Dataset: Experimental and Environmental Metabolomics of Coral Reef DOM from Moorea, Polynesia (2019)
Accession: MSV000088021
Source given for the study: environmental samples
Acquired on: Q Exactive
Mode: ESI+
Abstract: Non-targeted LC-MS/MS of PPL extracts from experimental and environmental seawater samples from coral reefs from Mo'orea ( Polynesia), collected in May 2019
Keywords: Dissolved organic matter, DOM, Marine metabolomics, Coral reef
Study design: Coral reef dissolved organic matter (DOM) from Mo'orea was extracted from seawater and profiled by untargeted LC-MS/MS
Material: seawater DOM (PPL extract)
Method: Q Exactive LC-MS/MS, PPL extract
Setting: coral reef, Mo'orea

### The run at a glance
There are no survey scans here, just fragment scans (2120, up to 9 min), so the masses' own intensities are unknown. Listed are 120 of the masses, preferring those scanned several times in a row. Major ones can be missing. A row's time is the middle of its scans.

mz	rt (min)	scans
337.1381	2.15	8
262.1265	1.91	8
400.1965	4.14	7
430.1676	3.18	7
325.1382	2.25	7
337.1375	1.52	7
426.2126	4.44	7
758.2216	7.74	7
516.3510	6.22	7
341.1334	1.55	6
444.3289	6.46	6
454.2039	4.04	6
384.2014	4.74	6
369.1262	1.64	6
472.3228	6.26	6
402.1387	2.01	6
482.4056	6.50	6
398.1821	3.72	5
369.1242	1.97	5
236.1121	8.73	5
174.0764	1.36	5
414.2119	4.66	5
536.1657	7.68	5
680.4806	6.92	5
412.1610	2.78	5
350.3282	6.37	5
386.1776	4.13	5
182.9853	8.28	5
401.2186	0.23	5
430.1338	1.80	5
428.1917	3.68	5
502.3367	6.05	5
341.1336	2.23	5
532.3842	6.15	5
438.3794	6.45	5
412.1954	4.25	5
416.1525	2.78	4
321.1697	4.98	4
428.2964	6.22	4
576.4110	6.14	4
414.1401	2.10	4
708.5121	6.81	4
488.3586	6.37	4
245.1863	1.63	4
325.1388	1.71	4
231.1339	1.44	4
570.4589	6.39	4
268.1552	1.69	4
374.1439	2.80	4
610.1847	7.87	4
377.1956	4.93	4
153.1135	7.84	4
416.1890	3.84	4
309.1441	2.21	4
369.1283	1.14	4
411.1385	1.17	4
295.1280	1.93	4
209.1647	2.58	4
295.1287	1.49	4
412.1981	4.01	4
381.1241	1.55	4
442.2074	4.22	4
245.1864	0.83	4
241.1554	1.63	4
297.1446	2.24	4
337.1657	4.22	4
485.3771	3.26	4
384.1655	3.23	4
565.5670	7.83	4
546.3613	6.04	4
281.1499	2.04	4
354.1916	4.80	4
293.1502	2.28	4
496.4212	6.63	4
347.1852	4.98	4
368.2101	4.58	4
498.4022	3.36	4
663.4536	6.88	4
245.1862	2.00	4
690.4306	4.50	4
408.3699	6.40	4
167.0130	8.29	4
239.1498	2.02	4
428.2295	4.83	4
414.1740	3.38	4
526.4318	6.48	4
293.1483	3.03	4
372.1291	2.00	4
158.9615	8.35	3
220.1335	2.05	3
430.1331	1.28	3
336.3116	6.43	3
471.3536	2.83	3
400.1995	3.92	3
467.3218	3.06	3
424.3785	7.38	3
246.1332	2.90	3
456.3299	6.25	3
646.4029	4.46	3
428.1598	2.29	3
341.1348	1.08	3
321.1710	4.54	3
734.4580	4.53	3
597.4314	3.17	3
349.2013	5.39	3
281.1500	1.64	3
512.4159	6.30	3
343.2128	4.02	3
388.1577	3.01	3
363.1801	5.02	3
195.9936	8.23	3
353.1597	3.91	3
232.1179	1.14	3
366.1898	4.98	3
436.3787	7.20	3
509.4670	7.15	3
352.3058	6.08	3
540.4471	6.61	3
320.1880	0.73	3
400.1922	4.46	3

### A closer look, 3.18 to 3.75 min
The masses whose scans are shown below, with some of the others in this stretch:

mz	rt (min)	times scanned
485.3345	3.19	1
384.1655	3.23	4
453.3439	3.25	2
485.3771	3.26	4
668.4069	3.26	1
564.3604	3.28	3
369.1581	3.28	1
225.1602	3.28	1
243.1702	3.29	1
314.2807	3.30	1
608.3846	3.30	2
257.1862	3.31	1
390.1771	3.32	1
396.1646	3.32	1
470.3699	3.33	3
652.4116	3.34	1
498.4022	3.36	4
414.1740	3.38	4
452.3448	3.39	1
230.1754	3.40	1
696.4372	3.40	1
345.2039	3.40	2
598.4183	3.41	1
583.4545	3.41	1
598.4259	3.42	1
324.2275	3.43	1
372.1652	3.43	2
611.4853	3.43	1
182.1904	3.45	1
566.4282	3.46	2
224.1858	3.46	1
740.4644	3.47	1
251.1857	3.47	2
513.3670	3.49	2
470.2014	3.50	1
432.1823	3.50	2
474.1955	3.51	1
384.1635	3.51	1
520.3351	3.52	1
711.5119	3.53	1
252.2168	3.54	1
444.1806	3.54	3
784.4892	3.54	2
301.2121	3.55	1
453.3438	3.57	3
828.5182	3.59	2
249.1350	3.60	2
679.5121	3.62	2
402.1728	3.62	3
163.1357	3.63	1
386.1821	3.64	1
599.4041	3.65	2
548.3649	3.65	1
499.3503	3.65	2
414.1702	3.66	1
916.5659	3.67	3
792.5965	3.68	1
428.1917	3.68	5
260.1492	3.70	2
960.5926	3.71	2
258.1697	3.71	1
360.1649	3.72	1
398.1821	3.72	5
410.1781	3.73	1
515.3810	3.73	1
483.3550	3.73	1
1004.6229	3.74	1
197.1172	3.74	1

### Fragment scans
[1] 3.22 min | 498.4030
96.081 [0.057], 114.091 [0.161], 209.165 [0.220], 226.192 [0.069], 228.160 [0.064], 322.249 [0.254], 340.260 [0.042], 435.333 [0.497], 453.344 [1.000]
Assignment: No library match. No confident formula. Precursor loses C2H7N to 453.344. By mass alone: 114.091 C6H12NO+, 96.081 C6H10N+.

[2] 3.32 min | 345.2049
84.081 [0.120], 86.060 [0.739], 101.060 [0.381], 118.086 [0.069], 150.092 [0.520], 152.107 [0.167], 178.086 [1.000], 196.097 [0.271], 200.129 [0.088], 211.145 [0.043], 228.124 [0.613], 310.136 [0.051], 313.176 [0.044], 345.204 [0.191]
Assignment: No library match. No confident formula. By mass alone: 152.107 C9H14NO+, 150.092 C9H12NO+, 118.086 C5H12NO2+, 101.060 C5H9O2+, 86.060 C4H8NO+, 84.081 C5H10N+.

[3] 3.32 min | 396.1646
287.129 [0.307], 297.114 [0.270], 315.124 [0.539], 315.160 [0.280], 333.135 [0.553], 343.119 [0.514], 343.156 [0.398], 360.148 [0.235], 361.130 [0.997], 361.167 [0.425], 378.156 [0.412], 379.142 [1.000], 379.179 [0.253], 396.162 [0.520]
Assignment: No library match. No confident formula.

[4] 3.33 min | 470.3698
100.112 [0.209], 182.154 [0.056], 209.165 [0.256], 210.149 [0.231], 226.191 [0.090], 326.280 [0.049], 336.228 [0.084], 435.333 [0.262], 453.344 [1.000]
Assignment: [M+NH4]+ of C24H44N4O4; best candidate, uncertain: O=C1CCCCC(=O)NCCCCCCNC(=O)CCCCC(=O)NCCCCCCN1. Likely class: Lactams.
Peaks: 100.112: C6H14N+ | 182.154: C11H20NO+ | 209.165: C12H21N2O+ | 210.149: C12H20NO2+ | 226.191: C12H24N3O+ | 326.280: C18H36N3O2+ | 435.333: C24H43N4O3+ | 453.344: C24H45N4O4+
Structure candidates for C24H44N4O4 [M+NH4]+, most likely first: 68% O=C1CCCCC(=O)NCCCCCCNC(=O)CCCCC(=O)NCCCCCCN1 | 32% something else

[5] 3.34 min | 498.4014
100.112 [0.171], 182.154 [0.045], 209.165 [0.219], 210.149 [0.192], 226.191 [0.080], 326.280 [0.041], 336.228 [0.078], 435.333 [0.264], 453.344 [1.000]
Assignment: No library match. No confident formula. Precursor loses C2H7N to 453.344. By mass alone: 100.112 C6H14N+.

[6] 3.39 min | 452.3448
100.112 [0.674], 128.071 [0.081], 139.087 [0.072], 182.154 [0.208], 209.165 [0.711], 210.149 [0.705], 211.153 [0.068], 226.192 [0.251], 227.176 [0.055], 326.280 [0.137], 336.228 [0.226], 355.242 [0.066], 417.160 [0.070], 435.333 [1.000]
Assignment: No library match. No confident formula. By mass alone: 128.071 C6H10NO2+, 100.112 C6H14N+.

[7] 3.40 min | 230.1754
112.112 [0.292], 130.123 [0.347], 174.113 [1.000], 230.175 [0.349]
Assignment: [M+H]+ of C12H23NO3, probably Icaridin, CCC(C)OC(=O)N1CCCCC1CCO. Likely class: Piperidines.
Peaks: 112.112: C7H14N+ | 130.123: C7H16NO+ (piece *N1CCCCC1CCO) | 174.113: C8H16NO3+ (piece *OC(=O)N1CCCCC1CCO) | 230.175: precursor
Structure candidates for C12H23NO3 [M+H]+, most likely first: 81% Icaridin, CCC(C)OC(=O)N1CCCCC1CCO | 19% something else

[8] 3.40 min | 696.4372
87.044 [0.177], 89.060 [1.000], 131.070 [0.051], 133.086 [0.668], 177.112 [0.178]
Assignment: [M+NH4]+ of C30H62O16, probably HO-PEG15-OH, OCCOCCOCCOCCOCCOCCOCCOCCOCCOCCOCCOCCOCCOCCOCCO. Likely class: Organooxygen compounds.
Peaks: 87.044: C4H7O2+ | 89.060: C4H9O2+ (piece *CCOCCO) | 131.070: C6H11O3+ | 133.086: C6H13O3+ (piece *CCOCCOCCO) | 177.112: C8H17O4+ (piece *CCOCCOCCOCCO)
Structure candidates for C30H62O16 [M+NH4]+, most likely first: 89% HO-PEG15-OH, OCCOCCOCCOCCOCCOCCOCCOCCOCCOCCOCCOCCOCCOCCOCCO | 11% something else

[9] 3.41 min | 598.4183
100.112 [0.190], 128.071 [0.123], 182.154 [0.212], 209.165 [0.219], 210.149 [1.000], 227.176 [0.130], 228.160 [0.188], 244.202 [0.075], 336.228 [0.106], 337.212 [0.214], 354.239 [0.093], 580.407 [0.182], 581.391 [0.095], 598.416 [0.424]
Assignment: C30H56N5O7+; most likely C30H55N5O7 as [M+H]+. No structure assigned.
Peaks: 100.112: C6H14N+ | 128.071: C6H10NO2+ | 182.154: C11H20NO+ | 209.165: C12H21N2O+ | 210.149: C12H20NO2+ | 227.176: C12H23N2O2+ | 228.160: C12H22NO3+ | 244.202: C12H26N3O2+ | 336.228: C18H30N3O3+ | 337.212: C18H29N2O4+ | 354.239: C18H32N3O4+ | 580.407: C30H54N5O6+ | 581.391: C30H53N4O7+ | 598.416: precursor

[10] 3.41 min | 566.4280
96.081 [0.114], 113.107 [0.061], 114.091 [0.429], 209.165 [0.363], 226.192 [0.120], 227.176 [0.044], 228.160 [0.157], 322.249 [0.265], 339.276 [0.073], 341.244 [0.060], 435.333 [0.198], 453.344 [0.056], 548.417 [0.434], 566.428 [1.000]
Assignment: [M+H]+ of C30H55N5O5; best candidate, uncertain: O=C1CCCCCNC(=O)CCCCCNC(=O)CCCCCNC(=O)CCCCCNC(=O)CCCCCN1.
Peaks: 96.081: C6H10N+ | 113.107: C6H13N2+ | 114.091: C6H12NO+ | 209.165: C12H21N2O+ | 226.192: C12H24N3O+ | 227.176: C12H23N2O2+ | 228.160: C12H22NO3+ | 322.249: C18H32N3O2+ | 339.276: C18H35N4O2+ | 341.244: C18H33N2O4+ | 435.333: C24H43N4O3+ | 453.344: C24H45N4O4+ | 548.417: C30H54N5O4+ | 566.428: precursor
Structure candidates for C30H55N5O5 [M+H]+, most likely first: 58% O=C1CCCCCNC(=O)CCCCCNC(=O)CCCCCNC(=O)CCCCCNC(=O)CCCCCN1 | 42% something else

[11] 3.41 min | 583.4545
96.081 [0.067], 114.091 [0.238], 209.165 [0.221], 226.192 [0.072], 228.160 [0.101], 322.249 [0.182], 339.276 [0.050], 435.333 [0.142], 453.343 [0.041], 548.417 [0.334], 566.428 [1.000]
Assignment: Comes out with scan 10, and the two masses fit one molecule, C30H55N5O5, as [M+H]+ there and [M+NH4]+ here. So this ion is probably C30H59N6O5+.
Peaks: 96.081: C6H10N+ | 114.091: C6H12NO+ | 209.165: C12H21N2O+ | 226.192: C12H24N3O+ | 228.160: C12H22NO3+ | 322.249: C18H32N3O2+ | 339.276: C18H35N4O2+ | 435.333: C24H43N4O3+ | 453.343: C24H45N4O4+ | 548.417: C30H54N5O4+ | 566.428: C30H56N5O5+
Structure candidates for C30H55N5O5 [M+NH4]+, most likely first: 49% O=C1CCCCCNC(=O)CCCCCNC(=O)CCCCCNC(=O)CCCCCNC(=O)CCCCCN1 | 51% something else

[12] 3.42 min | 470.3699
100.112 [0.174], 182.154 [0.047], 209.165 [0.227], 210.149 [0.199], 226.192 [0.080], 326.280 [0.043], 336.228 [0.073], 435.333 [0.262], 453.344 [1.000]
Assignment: [M+NH4]+ of C24H44N4O4; best candidate, uncertain: O=C1CCCCC(=O)NCCCCCCNC(=O)CCCCC(=O)NCCCCCCN1. Likely class: Lactams.
Peaks: 100.112: C6H14N+ | 182.154: C11H20NO+ | 209.165: C12H21N2O+ | 210.149: C12H20NO2+ | 226.192: C12H24N3O+ | 326.280: C18H36N3O2+ | 435.333: C24H43N4O3+ | 453.344: C24H45N4O4+
Structure candidates for C24H44N4O4 [M+NH4]+, most likely first: 68% O=C1CCCCC(=O)NCCCCCCNC(=O)CCCCC(=O)NCCCCCCN1 | 32% something else

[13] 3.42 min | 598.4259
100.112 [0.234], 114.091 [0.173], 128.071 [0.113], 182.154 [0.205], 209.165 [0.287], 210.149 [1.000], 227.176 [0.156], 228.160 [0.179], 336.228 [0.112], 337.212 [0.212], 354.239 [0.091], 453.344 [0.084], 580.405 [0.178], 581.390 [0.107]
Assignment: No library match. No confident formula. By mass alone: 128.071 C6H10NO2+, 114.091 C6H12NO+, 100.112 C6H14N+.

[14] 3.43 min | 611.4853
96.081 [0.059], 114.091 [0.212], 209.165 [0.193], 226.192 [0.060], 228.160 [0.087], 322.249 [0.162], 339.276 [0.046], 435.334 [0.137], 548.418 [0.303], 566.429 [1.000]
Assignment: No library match. No confident formula. Precursor loses C2H7N to 566.429. By mass alone: 114.091 C6H12NO+, 96.081 C6H10N+.

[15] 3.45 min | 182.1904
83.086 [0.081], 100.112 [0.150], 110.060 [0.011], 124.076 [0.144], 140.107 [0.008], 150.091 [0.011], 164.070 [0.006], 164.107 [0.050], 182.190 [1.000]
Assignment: The ion is C12H24N+.
Peaks: 83.086: C6H11+ | 100.112: C6H14N+ | 182.190: precursor

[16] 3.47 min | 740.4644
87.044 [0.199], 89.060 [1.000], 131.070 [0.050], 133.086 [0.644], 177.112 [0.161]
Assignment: [M+NH4]+ of C32H66O17, probably HO-PEG16-OH, OCCOCCOCCOCCOCCOCCOCCOCCOCCOCCOCCOCCOCCOCCOCCOCCO. Likely class: Organooxygen compounds.
Peaks: 87.044: C4H7O2+ | 89.060: C4H9O2+ (piece *CCOCCO) | 131.070: C6H11O3+ | 133.086: C6H13O3+ (piece *CCOCCOCCO) | 177.112: C8H17O4+ (piece *CCOCCOCCOCCO)
Structure candidates for C32H66O17 [M+NH4]+, most likely first: 84% HO-PEG16-OH, OCCOCCOCCOCCOCCOCCOCCOCCOCCOCCOCCOCCOCCOCCOCCOCCO | 16% something else

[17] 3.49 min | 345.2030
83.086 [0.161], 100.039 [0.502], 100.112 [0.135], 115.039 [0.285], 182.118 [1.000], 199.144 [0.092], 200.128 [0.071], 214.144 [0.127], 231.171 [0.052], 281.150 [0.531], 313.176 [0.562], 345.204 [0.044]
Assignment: [M+H]+ of C16H28N2O6, probably COC(=O)CCC(=O)NCCCCCCNC(=O)CCC(=O)OC.
Peaks: 83.086: C6H11+ | 100.039: C4H6NO2+ | 100.112: C6H14N+ | 115.039: C5H7O3+ (piece *C(=O)CCC(=O)OC) | 182.118: C10H16NO2+ | 199.144: C10H19N2O2+ | 200.128: C10H18NO3+ (piece *CCCCCNC(=O)CCC(=O)OC) | 214.144: C11H20NO3+ (piece *CCCCCCNC(=O)CCC(=O)OC) | 231.171: C11H23N2O3+ (piece *NCCCCCCNC(=O)CCC(=O)OC) | 281.150: C14H21N2O4+ | 313.176: C15H25N2O5+ | 345.204: precursor
Structure candidates for C16H28N2O6 [M+H]+, most likely first: 71% COC(=O)CCC(=O)NCCCCCCNC(=O)CCC(=O)OC | 29% something else

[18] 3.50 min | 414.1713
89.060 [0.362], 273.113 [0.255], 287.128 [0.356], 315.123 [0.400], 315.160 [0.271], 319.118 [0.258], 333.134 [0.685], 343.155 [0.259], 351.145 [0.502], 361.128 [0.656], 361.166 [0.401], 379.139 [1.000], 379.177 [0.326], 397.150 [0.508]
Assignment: Likely metal adduct ion.

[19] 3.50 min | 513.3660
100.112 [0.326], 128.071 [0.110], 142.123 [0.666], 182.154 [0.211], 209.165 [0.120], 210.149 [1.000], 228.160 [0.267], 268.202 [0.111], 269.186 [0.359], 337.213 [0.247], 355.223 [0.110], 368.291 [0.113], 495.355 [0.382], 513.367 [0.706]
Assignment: C26H49N4O6+; most likely C26H48N4O6 as [M+H]+. No structure assigned. Likely class: Fatty Acyls.
Peaks: 100.112: C6H14N+ | 128.071: C6H10NO2+ | 142.123: C8H16NO+ | 182.154: C11H20NO+ | 209.165: C12H21N2O+ | 210.149: C12H20NO2+ | 228.160: C12H22NO3+ | 268.202: C14H26N3O2+ | 269.186: C14H25N2O3+ | 337.213: C18H29N2O4+ | 355.223: C18H31N2O5+ | 368.291: C20H38N3O3+ | 495.355: C26H47N4O5+ | 513.367: precursor

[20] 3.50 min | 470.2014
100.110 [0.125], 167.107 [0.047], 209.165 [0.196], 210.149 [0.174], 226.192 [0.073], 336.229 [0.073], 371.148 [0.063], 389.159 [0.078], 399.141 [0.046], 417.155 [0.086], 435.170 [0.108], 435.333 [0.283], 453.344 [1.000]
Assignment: C22H32NO10+; most likely C22H28O10 as [M+NH4]+. No structure assigned. Some main peaks are unassigned, so the spectrum may be mixed.

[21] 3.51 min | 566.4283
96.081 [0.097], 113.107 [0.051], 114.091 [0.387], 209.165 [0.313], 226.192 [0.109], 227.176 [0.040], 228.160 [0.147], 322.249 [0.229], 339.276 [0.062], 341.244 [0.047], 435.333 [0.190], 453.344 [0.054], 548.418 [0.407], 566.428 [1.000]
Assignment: [M+H]+ of C30H55N5O5; best candidate, uncertain: O=C1CCCCCNC(=O)CCCCCNC(=O)CCCCCNC(=O)CCCCCNC(=O)CCCCCN1.
Peaks: 96.081: C6H10N+ | 113.107: C6H13N2+ | 114.091: C6H12NO+ | 209.165: C12H21N2O+ | 226.192: C12H24N3O+ | 227.176: C12H23N2O2+ | 228.160: C12H22NO3+ | 322.249: C18H32N3O2+ | 339.276: C18H35N4O2+ | 341.244: C18H33N2O4+ | 435.333: C24H43N4O3+ | 453.344: C24H45N4O4+ | 548.418: C30H54N5O4+ | 566.428: precursor
Structure candidates for C30H55N5O5 [M+H]+, most likely first: 58% O=C1CCCCCNC(=O)CCCCCNC(=O)CCCCCNC(=O)CCCCCNC(=O)CCCCCN1 | 42% something else

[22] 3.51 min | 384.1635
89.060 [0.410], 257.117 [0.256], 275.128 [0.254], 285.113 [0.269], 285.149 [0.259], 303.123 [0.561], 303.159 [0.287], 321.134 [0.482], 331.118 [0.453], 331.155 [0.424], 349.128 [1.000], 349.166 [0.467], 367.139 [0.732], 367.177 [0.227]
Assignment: Likely calcium adduct ion: CaC13H32N2O6S+.

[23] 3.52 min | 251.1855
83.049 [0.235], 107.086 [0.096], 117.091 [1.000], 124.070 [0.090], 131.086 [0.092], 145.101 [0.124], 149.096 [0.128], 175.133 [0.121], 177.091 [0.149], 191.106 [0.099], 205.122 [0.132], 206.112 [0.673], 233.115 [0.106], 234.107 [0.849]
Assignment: C12H27O5+; most likely C12H26O5 as [M+H]+. No structure assigned. Some main peaks are unassigned, so the spectrum may be mixed.

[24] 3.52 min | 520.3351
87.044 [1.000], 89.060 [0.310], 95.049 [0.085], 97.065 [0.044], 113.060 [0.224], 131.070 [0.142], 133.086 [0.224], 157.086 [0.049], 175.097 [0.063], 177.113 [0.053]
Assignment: [M+NH4]+ of C22H46O12; best candidate, uncertain: undecaethylene glycol, OCCOCCOCCOCCOCCOCCOCCOCCOCCOCCOCCO. Likely class: Organooxygen compounds.
Peaks: 87.044: C4H7O2+ | 89.060: C4H9O2+ | 95.049: C6H7O+ | 97.065: C6H9O+ | 113.060: C6H9O2+ | 131.070: C6H11O3+ | 133.086: C6H13O3+ | 157.086: C8H13O3+ | 175.097: C8H15O4+ | 177.113: C8H17O4+
Structure candidates for C22H46O12 [M+NH4]+, most likely first: 69% undecaethylene glycol, OCCOCCOCCOCCOCCOCCOCCOCCOCCOCCOCCO | 31% something else

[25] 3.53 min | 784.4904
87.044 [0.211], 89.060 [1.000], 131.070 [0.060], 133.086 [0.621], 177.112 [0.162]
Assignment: [M+NH4]+ of C34H70O18, probably HO-PEG17-OH, OCCOCCOCCOCCOCCOCCOCCOCCOCCOCCOCCOCCOCCOCCOCCOCCOCCO. Likely class: Organooxygen compounds.
Peaks: 87.044: C4H7O2+ | 89.060: C4H9O2+ (piece *CCOCCO) | 131.070: C6H11O3+ | 133.086: C6H13O3+ (piece *CCOCCOCCO) | 177.112: C8H17O4+ (piece *CCOCCOCCOCCO)
Structure candidates for C34H70O18 [M+NH4]+, most likely first: 87% HO-PEG17-OH, OCCOCCOCCOCCOCCOCCOCCOCCOCCOCCOCCOCCOCCOCCOCCOCCOCCO | 13% something else

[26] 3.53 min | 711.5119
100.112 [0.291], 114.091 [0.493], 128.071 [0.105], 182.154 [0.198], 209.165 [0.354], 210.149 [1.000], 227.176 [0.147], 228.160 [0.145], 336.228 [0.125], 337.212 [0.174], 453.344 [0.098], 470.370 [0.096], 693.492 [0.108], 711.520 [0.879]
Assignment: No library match. No confident formula. By mass alone: 128.071 C6H10NO2+, 114.091 C6H12NO+, 100.112 C6H14N+.

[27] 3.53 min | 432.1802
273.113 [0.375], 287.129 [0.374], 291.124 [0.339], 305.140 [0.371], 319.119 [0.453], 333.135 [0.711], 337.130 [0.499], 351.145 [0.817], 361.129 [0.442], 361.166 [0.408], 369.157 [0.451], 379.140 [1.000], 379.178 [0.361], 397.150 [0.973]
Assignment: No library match. No confident formula.

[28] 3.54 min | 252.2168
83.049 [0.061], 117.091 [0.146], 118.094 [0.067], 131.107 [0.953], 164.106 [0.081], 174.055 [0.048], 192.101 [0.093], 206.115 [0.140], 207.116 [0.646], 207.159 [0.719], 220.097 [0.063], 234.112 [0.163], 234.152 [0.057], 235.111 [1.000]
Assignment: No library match. No confident formula. Precursor loses C2H7N to 207.159.

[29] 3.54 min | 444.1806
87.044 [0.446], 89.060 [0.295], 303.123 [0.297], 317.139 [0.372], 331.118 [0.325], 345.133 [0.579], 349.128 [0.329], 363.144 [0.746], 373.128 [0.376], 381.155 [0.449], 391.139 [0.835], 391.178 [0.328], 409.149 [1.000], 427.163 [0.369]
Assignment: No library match. No confident formula. By mass alone: 89.060 C4H9O2+, 87.044 C4H7O2+. Often a marker: 89.060 (polyethylene glycol unit); isomers are possible.

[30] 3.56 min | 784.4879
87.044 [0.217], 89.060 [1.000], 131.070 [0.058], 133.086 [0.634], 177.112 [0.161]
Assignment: [M+NH4]+ of C34H70O18, probably HO-PEG17-OH, OCCOCCOCCOCCOCCOCCOCCOCCOCCOCCOCCOCCOCCOCCOCCOCCOCCO. Likely class: Organooxygen compounds.
Peaks: 87.044: C4H7O2+ | 89.060: C4H9O2+ (piece *CCOCCO) | 131.070: C6H11O3+ | 133.086: C6H13O3+ (piece *CCOCCOCCO) | 177.112: C8H17O4+ (piece *CCOCCOCCOCCO)
Structure candidates for C34H70O18 [M+NH4]+, most likely first: 87% HO-PEG17-OH, OCCOCCOCCOCCOCCOCCOCCOCCOCCOCCOCCOCCOCCOCCOCCOCCOCCO | 13% something else

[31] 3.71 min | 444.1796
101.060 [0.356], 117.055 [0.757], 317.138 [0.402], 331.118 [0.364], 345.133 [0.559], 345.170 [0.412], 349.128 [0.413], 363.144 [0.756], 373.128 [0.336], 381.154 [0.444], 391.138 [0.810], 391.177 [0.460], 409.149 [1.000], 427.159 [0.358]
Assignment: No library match. No confident formula. By mass alone: 117.055 C5H9O3+, 101.060 C5H9O2+.

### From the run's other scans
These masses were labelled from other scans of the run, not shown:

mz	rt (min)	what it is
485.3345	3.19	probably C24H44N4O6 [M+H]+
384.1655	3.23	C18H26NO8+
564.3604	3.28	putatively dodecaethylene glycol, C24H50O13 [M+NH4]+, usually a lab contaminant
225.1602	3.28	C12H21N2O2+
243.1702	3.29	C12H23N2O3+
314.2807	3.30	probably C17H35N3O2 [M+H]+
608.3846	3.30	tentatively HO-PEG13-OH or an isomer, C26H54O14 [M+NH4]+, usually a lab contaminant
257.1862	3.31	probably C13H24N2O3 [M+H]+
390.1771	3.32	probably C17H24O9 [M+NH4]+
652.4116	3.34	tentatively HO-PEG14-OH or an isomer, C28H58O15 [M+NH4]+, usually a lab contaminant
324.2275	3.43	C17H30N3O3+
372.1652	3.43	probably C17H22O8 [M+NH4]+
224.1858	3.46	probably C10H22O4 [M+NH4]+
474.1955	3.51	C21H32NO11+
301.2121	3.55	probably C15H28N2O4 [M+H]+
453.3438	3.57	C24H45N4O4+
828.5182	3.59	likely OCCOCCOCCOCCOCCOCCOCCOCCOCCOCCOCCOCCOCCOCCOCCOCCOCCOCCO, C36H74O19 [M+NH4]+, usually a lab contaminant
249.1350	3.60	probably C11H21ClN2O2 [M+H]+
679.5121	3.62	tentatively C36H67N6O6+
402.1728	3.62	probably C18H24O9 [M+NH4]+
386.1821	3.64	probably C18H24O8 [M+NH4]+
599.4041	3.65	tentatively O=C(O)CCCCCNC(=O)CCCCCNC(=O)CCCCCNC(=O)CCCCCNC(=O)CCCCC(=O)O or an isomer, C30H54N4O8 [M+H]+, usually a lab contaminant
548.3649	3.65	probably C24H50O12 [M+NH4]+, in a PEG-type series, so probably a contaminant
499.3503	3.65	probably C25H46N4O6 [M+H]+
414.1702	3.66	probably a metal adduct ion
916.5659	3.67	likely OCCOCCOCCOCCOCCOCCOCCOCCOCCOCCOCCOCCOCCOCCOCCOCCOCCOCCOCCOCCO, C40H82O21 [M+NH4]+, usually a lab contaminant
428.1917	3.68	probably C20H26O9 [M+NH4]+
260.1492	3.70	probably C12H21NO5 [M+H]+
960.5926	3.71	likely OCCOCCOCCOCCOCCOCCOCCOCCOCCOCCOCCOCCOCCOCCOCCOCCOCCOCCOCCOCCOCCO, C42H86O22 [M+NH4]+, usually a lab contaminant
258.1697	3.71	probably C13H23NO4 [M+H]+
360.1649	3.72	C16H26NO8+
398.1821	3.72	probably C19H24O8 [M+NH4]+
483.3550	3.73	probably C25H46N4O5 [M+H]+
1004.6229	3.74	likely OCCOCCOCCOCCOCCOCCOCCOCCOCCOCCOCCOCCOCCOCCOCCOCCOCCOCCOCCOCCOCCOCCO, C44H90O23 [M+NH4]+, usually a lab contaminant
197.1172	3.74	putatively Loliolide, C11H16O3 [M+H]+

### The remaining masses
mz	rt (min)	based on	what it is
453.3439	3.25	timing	probably [M+H]+ of the molecule that gives 470.3699 (tentatively O=C1CCCCC(=O)NCCCCCCNC(=O)CCCCC(=O)NCCCCCCN1), usually a lab contaminant
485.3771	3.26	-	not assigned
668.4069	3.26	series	likely a PEG-type polymer or detergent, in a series with steps of C2H4O
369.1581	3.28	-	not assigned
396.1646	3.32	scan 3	not assigned
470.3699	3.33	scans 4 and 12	tentatively O=C1CCCCC(=O)NCCCCCCNC(=O)CCCCC(=O)NCCCCCCN1, C24H44N4O4 [M+NH4]+, usually a lab contaminant
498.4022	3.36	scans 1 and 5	not assigned
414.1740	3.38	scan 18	probably a metal adduct ion
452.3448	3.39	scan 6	not assigned
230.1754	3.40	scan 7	likely Icaridin, C12H23NO3 [M+H]+
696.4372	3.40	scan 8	likely HO-PEG15-OH, C30H62O16 [M+NH4]+, usually a lab contaminant
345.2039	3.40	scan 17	likely COC(=O)CCC(=O)NCCCCCCNC(=O)CCC(=O)OC, C16H28N2O6 [M+H]+, usually a lab contaminant
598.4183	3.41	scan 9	probably C30H55N5O7 [M+H]+
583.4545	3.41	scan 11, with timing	probably [M+NH4]+ of the molecule that gives 566.4282 (C30H55N5O5), usually a lab contaminant
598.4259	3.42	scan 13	not assigned
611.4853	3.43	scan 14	not assigned
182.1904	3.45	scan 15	C12H24N+
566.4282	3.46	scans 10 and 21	tentatively O=C1CCCCCNC(=O)CCCCCNC(=O)CCCCCNC(=O)CCCCCNC(=O)CCCCCN1, C30H55N5O5 [M+H]+, usually a lab contaminant
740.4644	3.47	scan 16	likely HO-PEG16-OH, C32H66O17 [M+NH4]+, usually a lab contaminant
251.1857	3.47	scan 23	probably C12H26O5 [M+H]+ (the spectrum may be mixed)
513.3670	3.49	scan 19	probably C26H48N4O6 [M+H]+
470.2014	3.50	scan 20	probably C22H28O10 [M+NH4]+ (the spectrum may be mixed)
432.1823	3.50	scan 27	not assigned
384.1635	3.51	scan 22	probably a calcium adduct ion
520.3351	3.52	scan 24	tentatively undecaethylene glycol, C22H46O12 [M+NH4]+, usually a lab contaminant
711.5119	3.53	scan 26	not assigned
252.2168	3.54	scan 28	not assigned
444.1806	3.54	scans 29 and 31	not assigned
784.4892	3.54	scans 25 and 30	likely HO-PEG17-OH, C34H70O18 [M+NH4]+, usually a lab contaminant
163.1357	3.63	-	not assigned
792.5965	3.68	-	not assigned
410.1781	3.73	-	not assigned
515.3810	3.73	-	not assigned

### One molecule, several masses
- At 3.33 min, 2 masses probably come from one molecule, tentatively O=C1CCCCC(=O)NCCCCCCNC(=O)CCCCC(=O)NCCCCCCN1 (C24H44N4O4), usually a lab contaminant: 470.3699 [M+NH4]+ and 453.3439 [M+H]+.
- At 3.46 min, 2 masses probably come from one molecule, tentatively O=C1CCCCCNC(=O)CCCCCNC(=O)CCCCCNC(=O)CCCCCNC(=O)CCCCCN1 (C30H55N5O5), usually a lab contaminant: 566.4282 [M+H]+ and 583.4545 [M+NH4]+.